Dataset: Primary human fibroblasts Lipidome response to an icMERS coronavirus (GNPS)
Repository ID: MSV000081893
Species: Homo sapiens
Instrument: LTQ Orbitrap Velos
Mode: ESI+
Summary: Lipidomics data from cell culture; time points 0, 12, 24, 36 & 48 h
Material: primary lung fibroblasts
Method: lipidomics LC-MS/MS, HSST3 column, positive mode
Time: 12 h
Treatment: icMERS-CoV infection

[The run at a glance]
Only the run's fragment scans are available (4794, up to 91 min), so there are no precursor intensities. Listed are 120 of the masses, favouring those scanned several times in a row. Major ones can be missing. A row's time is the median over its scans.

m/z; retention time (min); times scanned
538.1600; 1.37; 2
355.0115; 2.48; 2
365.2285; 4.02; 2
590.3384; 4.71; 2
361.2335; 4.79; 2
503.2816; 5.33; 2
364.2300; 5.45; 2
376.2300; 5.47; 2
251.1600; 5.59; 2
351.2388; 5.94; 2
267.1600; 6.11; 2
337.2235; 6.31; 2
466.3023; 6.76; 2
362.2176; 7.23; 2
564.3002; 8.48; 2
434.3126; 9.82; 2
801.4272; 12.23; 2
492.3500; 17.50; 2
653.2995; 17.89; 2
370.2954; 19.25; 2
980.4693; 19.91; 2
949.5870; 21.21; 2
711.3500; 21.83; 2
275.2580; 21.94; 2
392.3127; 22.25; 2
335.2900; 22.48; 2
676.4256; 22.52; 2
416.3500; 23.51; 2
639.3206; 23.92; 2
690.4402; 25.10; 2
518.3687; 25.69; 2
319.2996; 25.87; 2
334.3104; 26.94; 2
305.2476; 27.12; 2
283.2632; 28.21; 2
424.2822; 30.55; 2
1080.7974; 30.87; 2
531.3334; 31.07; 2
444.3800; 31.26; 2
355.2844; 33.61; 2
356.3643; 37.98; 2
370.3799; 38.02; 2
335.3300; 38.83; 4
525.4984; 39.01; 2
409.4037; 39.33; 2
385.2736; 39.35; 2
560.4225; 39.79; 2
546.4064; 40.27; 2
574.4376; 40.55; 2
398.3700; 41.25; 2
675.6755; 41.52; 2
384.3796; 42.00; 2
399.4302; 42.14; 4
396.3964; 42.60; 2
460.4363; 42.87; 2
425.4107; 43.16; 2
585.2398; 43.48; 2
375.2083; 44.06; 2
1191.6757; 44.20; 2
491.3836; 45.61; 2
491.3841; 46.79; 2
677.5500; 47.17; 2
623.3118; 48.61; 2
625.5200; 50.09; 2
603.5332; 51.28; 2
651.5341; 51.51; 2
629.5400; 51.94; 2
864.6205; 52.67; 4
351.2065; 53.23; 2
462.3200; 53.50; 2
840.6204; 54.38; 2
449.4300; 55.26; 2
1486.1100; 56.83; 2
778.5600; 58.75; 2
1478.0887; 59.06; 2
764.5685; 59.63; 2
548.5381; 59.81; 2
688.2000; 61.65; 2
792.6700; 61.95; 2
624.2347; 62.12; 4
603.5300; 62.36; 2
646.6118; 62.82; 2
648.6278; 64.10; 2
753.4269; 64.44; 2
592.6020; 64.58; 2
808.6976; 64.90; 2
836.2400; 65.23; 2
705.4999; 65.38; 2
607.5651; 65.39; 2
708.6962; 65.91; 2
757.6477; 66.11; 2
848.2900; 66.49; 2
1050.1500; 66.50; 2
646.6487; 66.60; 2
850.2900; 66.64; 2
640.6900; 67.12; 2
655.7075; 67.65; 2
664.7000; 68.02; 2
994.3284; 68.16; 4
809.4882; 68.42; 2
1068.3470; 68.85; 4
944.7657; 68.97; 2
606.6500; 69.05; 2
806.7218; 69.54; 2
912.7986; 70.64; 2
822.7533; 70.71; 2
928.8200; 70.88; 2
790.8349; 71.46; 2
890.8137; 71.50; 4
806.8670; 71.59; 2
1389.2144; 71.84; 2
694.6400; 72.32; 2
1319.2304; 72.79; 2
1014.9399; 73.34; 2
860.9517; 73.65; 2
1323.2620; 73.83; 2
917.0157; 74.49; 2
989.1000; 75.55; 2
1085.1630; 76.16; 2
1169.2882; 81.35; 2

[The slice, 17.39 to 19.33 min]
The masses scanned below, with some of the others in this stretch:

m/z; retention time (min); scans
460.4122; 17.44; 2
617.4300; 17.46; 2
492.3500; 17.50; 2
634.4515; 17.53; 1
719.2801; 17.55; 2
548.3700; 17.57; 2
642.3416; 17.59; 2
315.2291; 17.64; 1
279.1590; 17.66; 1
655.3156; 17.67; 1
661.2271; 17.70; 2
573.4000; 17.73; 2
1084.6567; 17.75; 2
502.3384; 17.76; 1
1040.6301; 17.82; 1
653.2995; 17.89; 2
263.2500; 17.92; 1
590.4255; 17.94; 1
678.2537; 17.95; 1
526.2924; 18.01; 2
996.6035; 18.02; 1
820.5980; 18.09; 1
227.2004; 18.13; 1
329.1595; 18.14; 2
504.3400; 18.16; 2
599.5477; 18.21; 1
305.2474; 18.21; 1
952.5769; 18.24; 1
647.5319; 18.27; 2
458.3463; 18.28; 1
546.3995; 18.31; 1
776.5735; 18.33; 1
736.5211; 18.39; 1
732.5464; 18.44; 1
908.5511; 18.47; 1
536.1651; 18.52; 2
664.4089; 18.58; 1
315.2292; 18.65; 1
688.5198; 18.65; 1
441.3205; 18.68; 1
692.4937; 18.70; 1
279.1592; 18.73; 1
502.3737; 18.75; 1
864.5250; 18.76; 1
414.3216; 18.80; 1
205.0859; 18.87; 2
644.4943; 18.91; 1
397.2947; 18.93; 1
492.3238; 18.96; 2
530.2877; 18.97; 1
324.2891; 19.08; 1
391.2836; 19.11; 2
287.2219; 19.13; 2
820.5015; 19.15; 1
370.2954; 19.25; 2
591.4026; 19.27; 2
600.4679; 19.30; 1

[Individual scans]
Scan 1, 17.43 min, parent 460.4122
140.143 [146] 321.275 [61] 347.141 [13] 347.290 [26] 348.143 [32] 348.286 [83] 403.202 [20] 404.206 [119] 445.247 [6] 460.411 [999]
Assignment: Tentative composition C28H55NNaO2+. Confidence 0.52.
Peak formulas, by exact mass:
m/z 460.411 C28H55NNaO2+ precursor
m/z 348.286 C20H39NNaO2+
m/z 347.290 C21H40NaO2+
m/z 321.275 C19H38NaO2+
m/z 140.143 C9H18N+
Chance of each structure for C28H55NO2 [M+Na]+:
(2,2,6,6-tetramethylpiperidin-4-yl) nonadecanoate, CCCCCCCCCCCCCCCCCCC(=O)OC1CC(C)(C)NC(C)(C)C1, p=0.39
not listed, p=0.61

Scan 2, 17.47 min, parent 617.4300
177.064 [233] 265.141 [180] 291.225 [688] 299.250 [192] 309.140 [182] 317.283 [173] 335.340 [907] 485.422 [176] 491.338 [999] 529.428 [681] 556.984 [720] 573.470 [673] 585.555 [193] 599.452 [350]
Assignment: Composition C33H61O10+; not identified further. This scan alone may not settle the call. Much of the strong signal is not assigned to this ion.

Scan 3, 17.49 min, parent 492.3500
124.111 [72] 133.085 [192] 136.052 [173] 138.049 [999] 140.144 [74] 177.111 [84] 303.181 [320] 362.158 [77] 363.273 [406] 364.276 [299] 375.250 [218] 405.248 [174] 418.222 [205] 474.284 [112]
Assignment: Low-mass fragments fit 140.144 C9H18N+, 124.111 C8H14N+. No formula scored well. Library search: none.

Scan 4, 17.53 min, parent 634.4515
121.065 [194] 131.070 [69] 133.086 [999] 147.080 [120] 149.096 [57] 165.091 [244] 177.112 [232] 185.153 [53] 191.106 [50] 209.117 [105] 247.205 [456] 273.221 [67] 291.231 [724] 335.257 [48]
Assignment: Nonoxynol-9, CCCCCCCCCc1ccc(OCCOCCOCCOCCOCCOCCOCCOCCOCCO)cc1 or a close isomer (C33H60O10, [M+NH4]+). Confidence 0.99. Class: Phenol ethers.
Peak formulas, by exact mass:
m/z 335.257 C21H35O3+
m/z 291.231 C19H31O2+
m/z 273.221 C19H29O+
m/z 247.205 C17H27O+
m/z 209.117 C12H17O3+
m/z 191.106 C12H15O2+
m/z 185.153 C11H21O2+
m/z 177.112 C8H17O4+
m/z 165.091 C10H13O2+
m/z 149.096 C10H13O+
m/z 147.080 C10H11O+
m/z 133.086 C6H13O3+
m/z 131.070 C6H11O3+
m/z 121.065 C8H9O+
Chance of each structure for C33H60O10 [M+NH4]+:
Nonoxynol-9, CCCCCCCCCc1ccc(OCCOCCOCCOCCOCCOCCOCCOCCOCCO)cc1, p=0.33
CCC(C)CC(C)(CC)c1ccc(OCCOCCOCCOCCOCCOCCOCCOCCOCCO)cc1, p=0.06
CCC(C)CCC(CC)c1ccc(OCCOCCOCCOCCOCCOCCOCCOCCOCCO)cc1, p=0.05
CCCCCCC(C)(C)c1ccc(OCCOCCOCCOCCOCCOCCOCCOCCOCCO)cc1, p=0.04
not listed, p=0.52

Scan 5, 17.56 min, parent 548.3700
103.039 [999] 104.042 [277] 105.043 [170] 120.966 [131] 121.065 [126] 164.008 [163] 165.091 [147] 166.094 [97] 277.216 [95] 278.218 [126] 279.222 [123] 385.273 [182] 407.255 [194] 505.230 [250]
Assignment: Tentative composition C28H55NO7P+. The call may need more than this one scan. Confidence 0.77.
Peak formulas, by exact mass:
m/z 407.255 C20H40O6P+
m/z 277.216 C18H29O2+
m/z 165.091 C10H13O2+
m/z 121.065 C8H9O+
m/z 103.039 C4H7O3+

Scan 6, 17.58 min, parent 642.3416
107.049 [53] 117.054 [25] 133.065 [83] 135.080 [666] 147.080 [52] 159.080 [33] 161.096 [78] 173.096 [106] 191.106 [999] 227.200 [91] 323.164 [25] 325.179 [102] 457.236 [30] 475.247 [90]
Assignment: Tentatively CC(C)(c1ccc(OCC(O)COc2ccc(C(C)(C)c3ccc(OCC4CO4)cc3)cc2)cc1)c1ccc(OCC2CO2)cc1 or a related isomer (C39H44O7, [M+NH4]+). Confidence 0.53.
Peak formulas, by exact mass:
m/z 475.247 C30H35O5+
m/z 325.179 C21H25O3+
m/z 227.200 C14H27O2+
m/z 191.106 C12H15O2+
m/z 173.096 C12H13O+
m/z 161.096 C11H13O+
m/z 147.080 C10H11O+
m/z 135.080 C9H11O+
m/z 133.065 C9H9O+
m/z 107.049 C7H7O+
Chance of each structure for C39H44O7 [M+NH4]+:
CC(C)(c1ccc(OCC(O)COc2ccc(C(C)(C)c3ccc(OCC4CO4)cc3)cc2)cc1)c1ccc(OCC2CO2)cc1, p=0.41
not listed, p=0.59

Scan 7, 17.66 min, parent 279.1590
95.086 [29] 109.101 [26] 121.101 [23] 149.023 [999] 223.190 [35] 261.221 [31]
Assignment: [M+H]+ of C16H22O4. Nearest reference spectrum Dibutyl phthalate, c1(C(=O)OCCCC)ccccc1C(=O)OCCCC; the fit is partial, so an isomer is as likely.
Peak formulas, by exact mass:
m/z 149.023 C8H5O3+
m/z 121.101 C9H13+
m/z 109.101 C8H13+
m/z 95.086 C7H11+

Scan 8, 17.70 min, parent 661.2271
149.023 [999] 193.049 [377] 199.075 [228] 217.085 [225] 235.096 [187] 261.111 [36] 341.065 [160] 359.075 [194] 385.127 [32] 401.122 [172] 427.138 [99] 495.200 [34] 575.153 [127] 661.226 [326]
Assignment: Tentative composition C36H37O12+. Confidence 0.72.
Peak formulas, by exact mass:
m/z 661.226 C36H37O12+ precursor
m/z 575.153 C31H27O11+ (loss of C5H10O)
m/z 427.138 C23H23O8+
m/z 401.122 C21H21O8+
m/z 359.075 C18H15O8+
m/z 341.065 C18H13O7+
m/z 235.096 C13H15O4+
m/z 217.085 C13H13O3+
m/z 199.075 C13H11O2+
m/z 193.049 C10H9O4+
m/z 149.023 C8H5O3+
Chance of each structure for C36H36O12 [M+H]+:
CC1(C)COC(=O)c2ccccc2C(=O)OCCOC(=O)c2ccccc2C(=O)OCC(C)(C)COC(=O)c2ccccc2C(=O)OC1 (in silico), p=0.15
not listed, p=0.85

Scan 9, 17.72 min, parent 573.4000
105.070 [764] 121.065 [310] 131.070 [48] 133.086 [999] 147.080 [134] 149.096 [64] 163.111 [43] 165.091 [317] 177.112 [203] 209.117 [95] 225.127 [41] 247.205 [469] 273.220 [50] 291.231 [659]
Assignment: Tentatively CCCCCCCCCc1ccc(OCCOCCOCCOCCOCCOCCOCCOCCO)cc1 or a related isomer (C31H56O9, [M+H]+). Confidence 0.52. Class: Phenol ethers.
Peak formulas, by exact mass:
m/z 291.231 C19H31O2+
m/z 273.220 C19H29O+
m/z 247.205 C17H27O+
m/z 225.127 C16H17O+
m/z 209.117 C12H17O3+
m/z 165.091 C10H13O2+
m/z 163.111 C11H15O+
m/z 149.096 C10H13O+
m/z 147.080 C10H11O+
m/z 131.070 C6H11O3+
m/z 121.065 C8H9O+
m/z 105.070 C8H9+
Chance of each structure for C31H56O9 [M+H]+:
CCCCCCCCCc1ccc(OCCOCCOCCOCCOCCOCCOCCOCCO)cc1, p=0.32
CCCCCCC(C)(C)c1ccc(OCCOCCOCCOCCOCCOCCOCCOCCO)cc1, p=0.03
CCC(C)CCC(CC)c1ccc(OCCOCCOCCOCCOCCOCCOCCOCCO)cc1, p=0.03
not listed, p=0.62

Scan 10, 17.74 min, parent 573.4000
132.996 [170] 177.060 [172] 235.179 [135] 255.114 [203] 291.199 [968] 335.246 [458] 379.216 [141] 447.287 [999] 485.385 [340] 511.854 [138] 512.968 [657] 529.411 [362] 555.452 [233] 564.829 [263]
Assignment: Tentative composition C31H57O9+. This scan alone may not settle the call. Much of the strong signal is not assigned to this ion.

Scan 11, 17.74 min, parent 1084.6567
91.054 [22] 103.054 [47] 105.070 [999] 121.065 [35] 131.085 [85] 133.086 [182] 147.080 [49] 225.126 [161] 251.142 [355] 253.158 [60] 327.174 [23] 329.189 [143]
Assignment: Low-mass fragments fit 131.085 C10H11+, 105.070 C8H9+. No formula scored well. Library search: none.

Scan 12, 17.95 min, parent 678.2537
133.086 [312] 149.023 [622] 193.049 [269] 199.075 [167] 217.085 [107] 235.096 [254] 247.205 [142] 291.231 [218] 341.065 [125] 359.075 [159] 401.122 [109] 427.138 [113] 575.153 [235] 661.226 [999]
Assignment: C36H40NO12+; most likely C36H36O12 as [M+NH4]+. No structure assigned. Confidence 0.71.
Peak formulas, by exact mass:
m/z 661.226 C36H37O12+ (loss of NH3)
m/z 575.153 C31H27O11+
m/z 427.138 C23H23O8+
m/z 401.122 C21H21O8+
m/z 359.075 C18H15O8+
m/z 341.065 C18H13O7+
m/z 291.231 C19H31O2+
m/z 247.205 C17H27O+
m/z 235.096 C13H15O4+
m/z 217.085 C13H13O3+
m/z 199.075 C13H11O2+
m/z 193.049 C10H9O4+
m/z 149.023 C8H5O3+
m/z 133.086 C6H13O3+
Chance of each structure for C36H36O12 [M+NH4]+:
CC1(C)COC(=O)c2ccc(cc2)C(=O)OCCOC(=O)c2ccc(cc2)C(=O)OCC(C)(C)COC(=O)c2ccc(cc2)C(=O)OC1 (in silico), p=0.06
CC1(C)COC(=O)c2cccc(c2)C(=O)OCCOC(=O)c2cccc(c2)C(=O)OCC(C)(C)COC(=O)c2cccc(c2)C(=O)OC1 (in silico), p=0.05
not listed, p=0.89

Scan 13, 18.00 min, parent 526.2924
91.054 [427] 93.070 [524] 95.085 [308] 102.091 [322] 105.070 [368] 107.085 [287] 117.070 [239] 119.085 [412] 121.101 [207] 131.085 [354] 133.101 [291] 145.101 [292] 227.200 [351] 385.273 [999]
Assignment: [M+H]+ of LPE 22:6, C27H44NO7P (rule-based lipid annotation). Double-bond position and branching are not determined.
Peak formulas, by exact mass:
m/z 385.273 C25H37O3+
m/z 227.200 C14H27O2+
m/z 145.101 C11H13+
m/z 133.101 C10H13+
m/z 131.085 C10H11+
m/z 121.101 C9H13+
m/z 119.085 C9H11+
m/z 117.070 C9H9+
m/z 107.085 C8H11+
m/z 105.070 C8H9+
m/z 102.091 C5H12NO+
m/z 95.085 C7H11+
m/z 93.070 C7H9+
m/z 91.054 C7H7+

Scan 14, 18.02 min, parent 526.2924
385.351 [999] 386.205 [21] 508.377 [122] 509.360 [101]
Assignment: Composition C27H45NO7P+; not identified further. This scan alone may not settle the call. Much of the strong signal is not assigned to this ion.

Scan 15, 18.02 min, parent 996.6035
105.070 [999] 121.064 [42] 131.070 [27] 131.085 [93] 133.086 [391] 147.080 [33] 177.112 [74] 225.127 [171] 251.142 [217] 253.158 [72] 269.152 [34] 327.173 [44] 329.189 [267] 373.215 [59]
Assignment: Low-mass fragments fit 131.085 C10H11+, 105.070 C8H9+. No formula scored well. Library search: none.

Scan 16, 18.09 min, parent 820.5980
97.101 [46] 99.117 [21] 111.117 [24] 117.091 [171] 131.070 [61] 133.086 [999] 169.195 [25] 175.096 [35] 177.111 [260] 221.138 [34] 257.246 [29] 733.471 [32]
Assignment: C40H86NO15+; most likely C40H82O15 as [M+NH4]+. No structure assigned. Confidence 0.97.
Peak formulas, by exact mass:
m/z 177.111 C8H17O4+
m/z 133.086 C6H13O3+
m/z 131.070 C6H11O3+
m/z 117.091 C6H13O2+
m/z 97.101 C7H13+
Chance of each structure for C40H82O15 [M+NH4]+:
CCCCCCCCCCCCOCCOCCOCCOCCOCCOCCOCCOCCOCCOCCOCCOCCOCCOCCO, p=0.45
not listed, p=0.55

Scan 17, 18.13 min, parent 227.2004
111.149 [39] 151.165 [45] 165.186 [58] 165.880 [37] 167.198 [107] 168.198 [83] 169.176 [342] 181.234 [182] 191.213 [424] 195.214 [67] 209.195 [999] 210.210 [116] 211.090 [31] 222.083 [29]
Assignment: Tentative composition C14H27O2+. Much of the strong signal is not assigned to this ion.

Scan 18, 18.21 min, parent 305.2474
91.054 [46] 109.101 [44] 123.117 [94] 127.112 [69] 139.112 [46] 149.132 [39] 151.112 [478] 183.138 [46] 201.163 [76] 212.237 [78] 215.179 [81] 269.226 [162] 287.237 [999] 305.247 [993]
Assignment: C20H33O2+; most likely C20H32O2 as [M+H]+. No structure assigned. Confidence 0.96.
Peak formulas, by exact mass:
m/z 305.247 C20H33O2+ precursor
m/z 287.237 C20H31O+ (loss of H2O)
m/z 269.226 C20H29+ (loss of 2 H2O)
m/z 215.179 C16H23+ (loss of C4H10O2)
m/z 201.163 C15H21+
m/z 183.138 C11H19O2+
m/z 151.112 C10H15O+
m/z 139.112 C9H15O+
m/z 127.112 C8H15O+
m/z 123.117 C9H15+
m/z 109.101 C8H13+
m/z 91.054 C7H7+
Chance of each structure for C20H32O2 [M+H]+:
Drostanolone, CC1CC2(C)C(CCC3C4CCC(O)C4(C)CCC32)CC1=O, p=0.05
oryzalexin E, C=CC1(C)C=C2CCC3C(C)(C)C(O)CCC3(C)C2(O)CC1, p=0.04
Amijiol, C=C1CCC(O)C2(C)CCC3=C(C(C)C)CCC3(C)CC12O, p=0.03
oryzalexin D, C=CC1(C)C=C2C(O)CC3C(C)(C)C(O)CCC3(C)C2CC1, p=0.03
not listed, p=0.85

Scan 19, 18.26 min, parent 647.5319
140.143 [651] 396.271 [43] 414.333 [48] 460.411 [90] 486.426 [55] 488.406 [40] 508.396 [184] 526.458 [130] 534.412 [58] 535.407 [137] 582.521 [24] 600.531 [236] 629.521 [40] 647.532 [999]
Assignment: Low-mass fragments fit 140.143 C9H18N+. Ranked ion formulas (unconfirmed): C37H72N2NaO5+ 0.17; C39H71N2O5+ 0.17. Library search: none.

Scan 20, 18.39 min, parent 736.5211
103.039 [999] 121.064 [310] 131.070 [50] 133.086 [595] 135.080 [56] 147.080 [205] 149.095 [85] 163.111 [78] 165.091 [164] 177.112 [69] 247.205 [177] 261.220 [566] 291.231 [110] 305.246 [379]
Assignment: C38H74NO12+; most likely C38H70O12 as [M+NH4]+. No structure assigned. Confidence 0.82.
Peak formulas, by exact mass:
m/z 305.246 C20H33O2+
m/z 291.231 C19H31O2+
m/z 261.220 C18H29O+
m/z 247.205 C17H27O+
m/z 177.112 C8H17O4+
m/z 165.091 C10H13O2+
m/z 163.111 C11H15O+
m/z 149.095 C10H13O+
m/z 147.080 C10H11O+
m/z 135.080 C9H11O+
m/z 133.086 C6H13O3+
m/z 131.070 C6H11O3+
m/z 121.064 C8H9O+
m/z 103.039 C4H7O3+
Chance of each structure for C38H70O12 [M+NH4]+:
CCCCCCCCCCc1ccc(OCCOCCOCCOCCOCCOCCOCCOCCOCCOCCOCCO)cc1 (in silico), p=0.21
not listed, p=0.79

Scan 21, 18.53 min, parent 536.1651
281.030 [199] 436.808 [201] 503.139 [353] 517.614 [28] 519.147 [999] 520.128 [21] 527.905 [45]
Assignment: Reads as siloxane background ion. This scan alone may not settle the call. Confidence 0.93.

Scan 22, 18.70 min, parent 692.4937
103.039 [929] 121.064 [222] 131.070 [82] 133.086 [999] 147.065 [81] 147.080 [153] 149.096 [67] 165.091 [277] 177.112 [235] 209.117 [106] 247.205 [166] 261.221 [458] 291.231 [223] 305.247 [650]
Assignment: C36H70NO11+; most likely C36H66O11 as [M+NH4]+. No structure assigned. Confidence 0.88.
Peak formulas, by exact mass:
m/z 305.247 C20H33O2+
m/z 291.231 C19H31O2+
m/z 261.221 C18H29O+
m/z 247.205 C17H27O+
m/z 209.117 C12H17O3+
m/z 177.112 C8H17O4+
m/z 165.091 C10H13O2+
m/z 149.096 C10H13O+
m/z 147.080 C10H11O+
m/z 147.065 C6H11O4+
m/z 133.086 C6H13O3+
m/z 131.070 C6H11O3+
m/z 121.064 C8H9O+
m/z 103.039 C4H7O3+
Chance of each structure for C36H66O11 [M+NH4]+:
CCCCCCCCCCc1ccc(OCCOCCOCCOCCOCCOCCOCCOCCOCCOCCO)cc1 (in silico), p=0.19
CCCCCCCCCCc1ccccc1OCCOCCOCCOCCOCCOCCOCCOCCOCCOCCO, p=0.04
not listed, p=0.77

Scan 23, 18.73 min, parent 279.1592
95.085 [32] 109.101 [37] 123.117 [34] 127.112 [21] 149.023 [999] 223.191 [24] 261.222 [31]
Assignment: [M+H]+ of C16H22O4. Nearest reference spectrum Dibutyl phthalate, CCCCOC(=O)c1ccccc1C(=O)OCCCC; the fit is partial, so an isomer is as likely.
Peak formulas, by exact mass:
m/z 149.023 C8H5O3+
m/z 123.117 C9H15+
m/z 109.101 C8H13+
m/z 95.085 C7H11+

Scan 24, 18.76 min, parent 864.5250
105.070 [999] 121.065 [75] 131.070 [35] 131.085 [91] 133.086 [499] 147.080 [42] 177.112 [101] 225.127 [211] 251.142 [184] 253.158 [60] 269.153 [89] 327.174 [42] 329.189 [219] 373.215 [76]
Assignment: Low-mass fragments fit 131.085 C10H11+, 105.070 C8H9+. No formula scored well. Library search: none.

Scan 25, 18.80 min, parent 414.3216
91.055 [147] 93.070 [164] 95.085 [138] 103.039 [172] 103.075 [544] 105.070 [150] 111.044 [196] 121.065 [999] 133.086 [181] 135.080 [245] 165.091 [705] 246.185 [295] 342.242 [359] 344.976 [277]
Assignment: Composition C23H44NO5+; not identified further. Confidence 0.93.
Peak formulas, by exact mass:
m/z 165.091 C10H13O2+
m/z 135.080 C9H11O+
m/z 121.065 C8H9O+
m/z 111.044 C6H7O2+
m/z 105.070 C8H9+
m/z 103.075 C5H11O2+
m/z 103.039 C4H7O3+
m/z 95.085 C7H11+
m/z 93.070 C7H9+
m/z 91.055 C7H7+

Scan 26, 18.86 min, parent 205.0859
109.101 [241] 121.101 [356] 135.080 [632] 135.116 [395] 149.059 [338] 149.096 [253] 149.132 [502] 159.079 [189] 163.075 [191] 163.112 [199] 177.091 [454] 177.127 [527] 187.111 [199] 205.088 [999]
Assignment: Composition C12H13O3+; not identified further. Confidence 0.94.
Peak formulas, by exact mass:
m/z 177.091 C11H13O2+ (loss of CO)
m/z 163.075 C10H11O2+ (loss of C2H2O)
m/z 159.079 C11H11O+ (loss of CH2O2)
m/z 149.096 C10H13O+ (loss of C2O2)
m/z 149.059 C9H9O2+ (loss of C3H4O)
m/z 135.080 C9H11O+ (loss of C3H2O2)
m/z 121.101 C9H13+ (loss of C3O3)

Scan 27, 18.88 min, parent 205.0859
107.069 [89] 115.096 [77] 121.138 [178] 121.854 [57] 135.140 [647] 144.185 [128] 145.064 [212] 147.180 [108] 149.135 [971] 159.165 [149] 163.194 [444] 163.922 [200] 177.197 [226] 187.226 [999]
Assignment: Composition C12H13O3+; not identified further. This scan alone may not settle the call. Much of the strong signal is not assigned to this ion.

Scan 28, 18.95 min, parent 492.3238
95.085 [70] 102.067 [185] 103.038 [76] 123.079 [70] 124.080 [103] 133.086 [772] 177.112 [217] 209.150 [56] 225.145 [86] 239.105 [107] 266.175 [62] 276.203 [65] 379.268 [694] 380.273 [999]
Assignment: Tentative composition C28H47NO4P+. Another ion of the same compound would help confirm this.

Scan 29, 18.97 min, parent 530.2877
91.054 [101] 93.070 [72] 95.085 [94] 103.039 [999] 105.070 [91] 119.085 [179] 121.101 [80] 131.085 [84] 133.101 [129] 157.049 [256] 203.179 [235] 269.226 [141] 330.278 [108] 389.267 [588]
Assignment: C26H45NO8P+; most likely C26H44NO8P as [M+H]+. No structure assigned. Confidence 0.98.
Peak formulas, by exact mass:
m/z 389.267 C24H37O4+
m/z 330.278 C22H36NO+
m/z 269.226 C20H29+
m/z 203.179 C15H23+
m/z 157.049 C7H9O4+
m/z 133.101 C10H13+
m/z 131.085 C10H11+
m/z 121.101 C9H13+
m/z 119.085 C9H11+
m/z 105.070 C8H9+
m/z 103.039 C4H7O3+
m/z 95.085 C7H11+
m/z 93.070 C7H9+
m/z 91.054 C7H7+
Chance of each structure for C26H44NO8P [M+H]+:
CCCCCC=CCC=CCC=CCC=CCCCC(=O)OCC(COP(=O)(O)OCCN)OC=O (in silico), p=0.07
CCCCCC=CCC=CCC=CCC=CCCCC(=O)OC(COC=O)COP(=O)(O)OCCN (in silico), p=0.06
not listed, p=0.87

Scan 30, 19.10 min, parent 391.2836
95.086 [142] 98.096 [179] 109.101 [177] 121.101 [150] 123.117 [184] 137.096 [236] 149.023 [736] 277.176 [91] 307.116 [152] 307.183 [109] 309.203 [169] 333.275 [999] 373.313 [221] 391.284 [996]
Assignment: Tentative composition C24H39O4+.

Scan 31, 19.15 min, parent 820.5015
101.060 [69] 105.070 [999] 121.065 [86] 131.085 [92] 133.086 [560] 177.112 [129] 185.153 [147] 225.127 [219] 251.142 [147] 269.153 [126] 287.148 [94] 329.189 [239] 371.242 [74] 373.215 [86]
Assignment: Low-mass fragments fit 131.085 C10H11+, 105.070 C8H9+. No formula scored well. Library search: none.

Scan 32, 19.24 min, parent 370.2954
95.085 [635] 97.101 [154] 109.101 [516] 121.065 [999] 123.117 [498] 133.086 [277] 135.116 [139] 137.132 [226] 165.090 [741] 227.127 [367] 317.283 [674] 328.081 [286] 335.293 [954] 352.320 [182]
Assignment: Composition C21H40NO4+; not identified further. Confidence 0.96.
Peak formulas, by exact mass:
m/z 227.127 C12H19O4+
m/z 165.090 C10H13O2+
m/z 137.132 C10H17+
m/z 135.116 C10H15+
m/z 123.117 C9H15+
m/z 121.065 C8H9O+
m/z 109.101 C8H13+
m/z 97.101 C7H13+
m/z 95.085 C7H11+

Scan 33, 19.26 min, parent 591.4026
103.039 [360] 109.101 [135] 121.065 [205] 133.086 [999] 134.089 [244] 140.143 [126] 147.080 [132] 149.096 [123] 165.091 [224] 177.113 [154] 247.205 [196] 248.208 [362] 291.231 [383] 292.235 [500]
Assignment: Low-mass fragments fit 140.143 C9H18N+, 109.101 C8H13+, 103.039 C4H7O3+. No formula scored well. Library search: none.

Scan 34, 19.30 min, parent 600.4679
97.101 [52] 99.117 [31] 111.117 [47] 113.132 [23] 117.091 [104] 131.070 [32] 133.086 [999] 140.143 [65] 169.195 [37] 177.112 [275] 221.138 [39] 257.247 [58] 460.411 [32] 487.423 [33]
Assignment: Polidocanol, CCCCCCCCCCCCOCCOCCOCCOCCOCCOCCOCCOCCOCCO or a close isomer (C30H62O10, [M+NH4]+). Confidence 0.96.
Peak formulas, by exact mass:
m/z 257.247 C16H33O2+
m/z 177.112 C8H17O4+
m/z 133.086 C6H13O3+
m/z 117.091 C6H13O2+
m/z 111.117 C8H15+
m/z 97.101 C7H13+
Chance of each structure for C30H62O10 [M+NH4]+:
Polidocanol, CCCCCCCCCCCCOCCOCCOCCOCCOCCOCCOCCOCCOCCO, p=0.45
not listed, p=0.55

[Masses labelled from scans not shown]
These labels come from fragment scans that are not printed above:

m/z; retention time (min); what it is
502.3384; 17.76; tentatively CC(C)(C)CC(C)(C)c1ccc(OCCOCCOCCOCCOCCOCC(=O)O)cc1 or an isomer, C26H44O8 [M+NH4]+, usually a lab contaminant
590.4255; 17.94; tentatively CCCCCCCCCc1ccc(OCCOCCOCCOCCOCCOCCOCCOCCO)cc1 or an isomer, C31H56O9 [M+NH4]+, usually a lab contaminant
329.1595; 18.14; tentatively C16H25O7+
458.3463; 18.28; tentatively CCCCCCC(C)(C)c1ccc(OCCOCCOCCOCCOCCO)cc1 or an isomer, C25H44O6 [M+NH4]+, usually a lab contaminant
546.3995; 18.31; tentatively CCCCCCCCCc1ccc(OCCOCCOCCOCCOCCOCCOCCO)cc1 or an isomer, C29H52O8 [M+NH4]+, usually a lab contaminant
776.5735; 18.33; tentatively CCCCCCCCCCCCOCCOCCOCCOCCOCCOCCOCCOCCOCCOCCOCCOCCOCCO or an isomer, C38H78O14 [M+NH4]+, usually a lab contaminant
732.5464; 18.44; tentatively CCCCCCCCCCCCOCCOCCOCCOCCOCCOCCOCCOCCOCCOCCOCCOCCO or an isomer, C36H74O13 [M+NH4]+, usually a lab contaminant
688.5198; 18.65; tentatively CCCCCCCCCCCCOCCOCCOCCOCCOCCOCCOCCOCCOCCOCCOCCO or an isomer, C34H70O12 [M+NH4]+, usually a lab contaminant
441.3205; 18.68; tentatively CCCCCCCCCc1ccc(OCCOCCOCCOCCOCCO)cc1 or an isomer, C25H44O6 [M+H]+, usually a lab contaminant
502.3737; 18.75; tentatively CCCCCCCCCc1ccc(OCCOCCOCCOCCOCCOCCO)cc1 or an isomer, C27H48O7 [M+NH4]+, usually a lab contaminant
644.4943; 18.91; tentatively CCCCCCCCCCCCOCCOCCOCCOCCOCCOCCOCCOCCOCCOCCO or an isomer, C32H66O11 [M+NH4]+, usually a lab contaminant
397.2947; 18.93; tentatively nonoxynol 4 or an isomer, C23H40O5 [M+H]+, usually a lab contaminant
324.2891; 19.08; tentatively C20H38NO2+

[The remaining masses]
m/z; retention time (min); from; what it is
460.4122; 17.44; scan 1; tentatively C28H55NNaO2+
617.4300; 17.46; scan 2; probably C33H61O10+ (the spectrum may be mixed)
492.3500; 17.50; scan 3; unknown
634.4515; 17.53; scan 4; Nonoxynol-9 or an isomer, C33H60O10 [M+NH4]+, usually a lab contaminant
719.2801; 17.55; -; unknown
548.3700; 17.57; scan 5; tentatively C28H55NO7P+
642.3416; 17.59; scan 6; tentatively CC(C)(c1ccc(OCC(O)COc2ccc(C(C)(C)c3ccc(OCC4CO4)cc3)cc2)cc1)c1ccc(OCC2CO2)cc1 or an isomer, C39H44O7 [M+NH4]+, usually a lab contaminant
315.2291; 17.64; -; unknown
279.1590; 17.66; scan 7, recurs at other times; tentatively Dibutyl phthalate or an isomer, C16H22O4 [M+H]+, usually a lab contaminant (perhaps background, or a peak's tail)
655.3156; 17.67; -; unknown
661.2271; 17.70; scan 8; tentatively C36H37O12+
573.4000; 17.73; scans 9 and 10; tentatively CCCCCCCCCc1ccc(OCCOCCOCCOCCOCCOCCOCCOCCO)cc1 or an isomer, C31H56O9 [M+H]+, usually a lab contaminant
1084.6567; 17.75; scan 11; unknown
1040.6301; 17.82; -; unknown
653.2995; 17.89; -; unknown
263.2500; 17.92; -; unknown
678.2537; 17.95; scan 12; probably C36H36O12 [M+NH4]+
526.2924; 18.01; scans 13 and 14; LPE 22:6, C27H44NO7P [M+H]+
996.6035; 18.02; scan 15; unknown
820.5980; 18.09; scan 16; probably C40H82O15 [M+NH4]+
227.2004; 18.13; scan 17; tentatively C14H27O2+ (the spectrum may be mixed)
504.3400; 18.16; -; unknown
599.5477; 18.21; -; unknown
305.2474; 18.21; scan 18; probably C20H32O2 [M+H]+
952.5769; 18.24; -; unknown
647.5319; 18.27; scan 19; unknown
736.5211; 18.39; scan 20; probably C38H70O12 [M+NH4]+
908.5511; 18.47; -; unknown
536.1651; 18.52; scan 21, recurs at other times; probably a siloxane background ion (perhaps background, or a peak's tail)
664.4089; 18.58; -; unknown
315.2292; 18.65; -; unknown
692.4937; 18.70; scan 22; probably C36H66O11 [M+NH4]+
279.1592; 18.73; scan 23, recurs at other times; tentatively Dibutyl phthalate or an isomer, C16H22O4 [M+H]+, usually a lab contaminant (perhaps background, or a peak's tail)
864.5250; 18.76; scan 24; unknown
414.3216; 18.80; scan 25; C23H44NO5+
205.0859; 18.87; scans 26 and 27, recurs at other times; C12H13O3+ (perhaps background, or a peak's tail)
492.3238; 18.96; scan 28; tentatively C28H47NO4P+
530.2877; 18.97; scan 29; probably C26H44NO8P [M+H]+
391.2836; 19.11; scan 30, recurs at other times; tentatively C24H39O4+ (perhaps background, or a peak's tail)
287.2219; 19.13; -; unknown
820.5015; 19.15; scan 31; unknown
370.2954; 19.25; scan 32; C21H40NO4+
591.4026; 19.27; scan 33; unknown
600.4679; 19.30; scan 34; Polidocanol or an isomer, C30H62O10 [M+NH4]+, usually a lab contaminant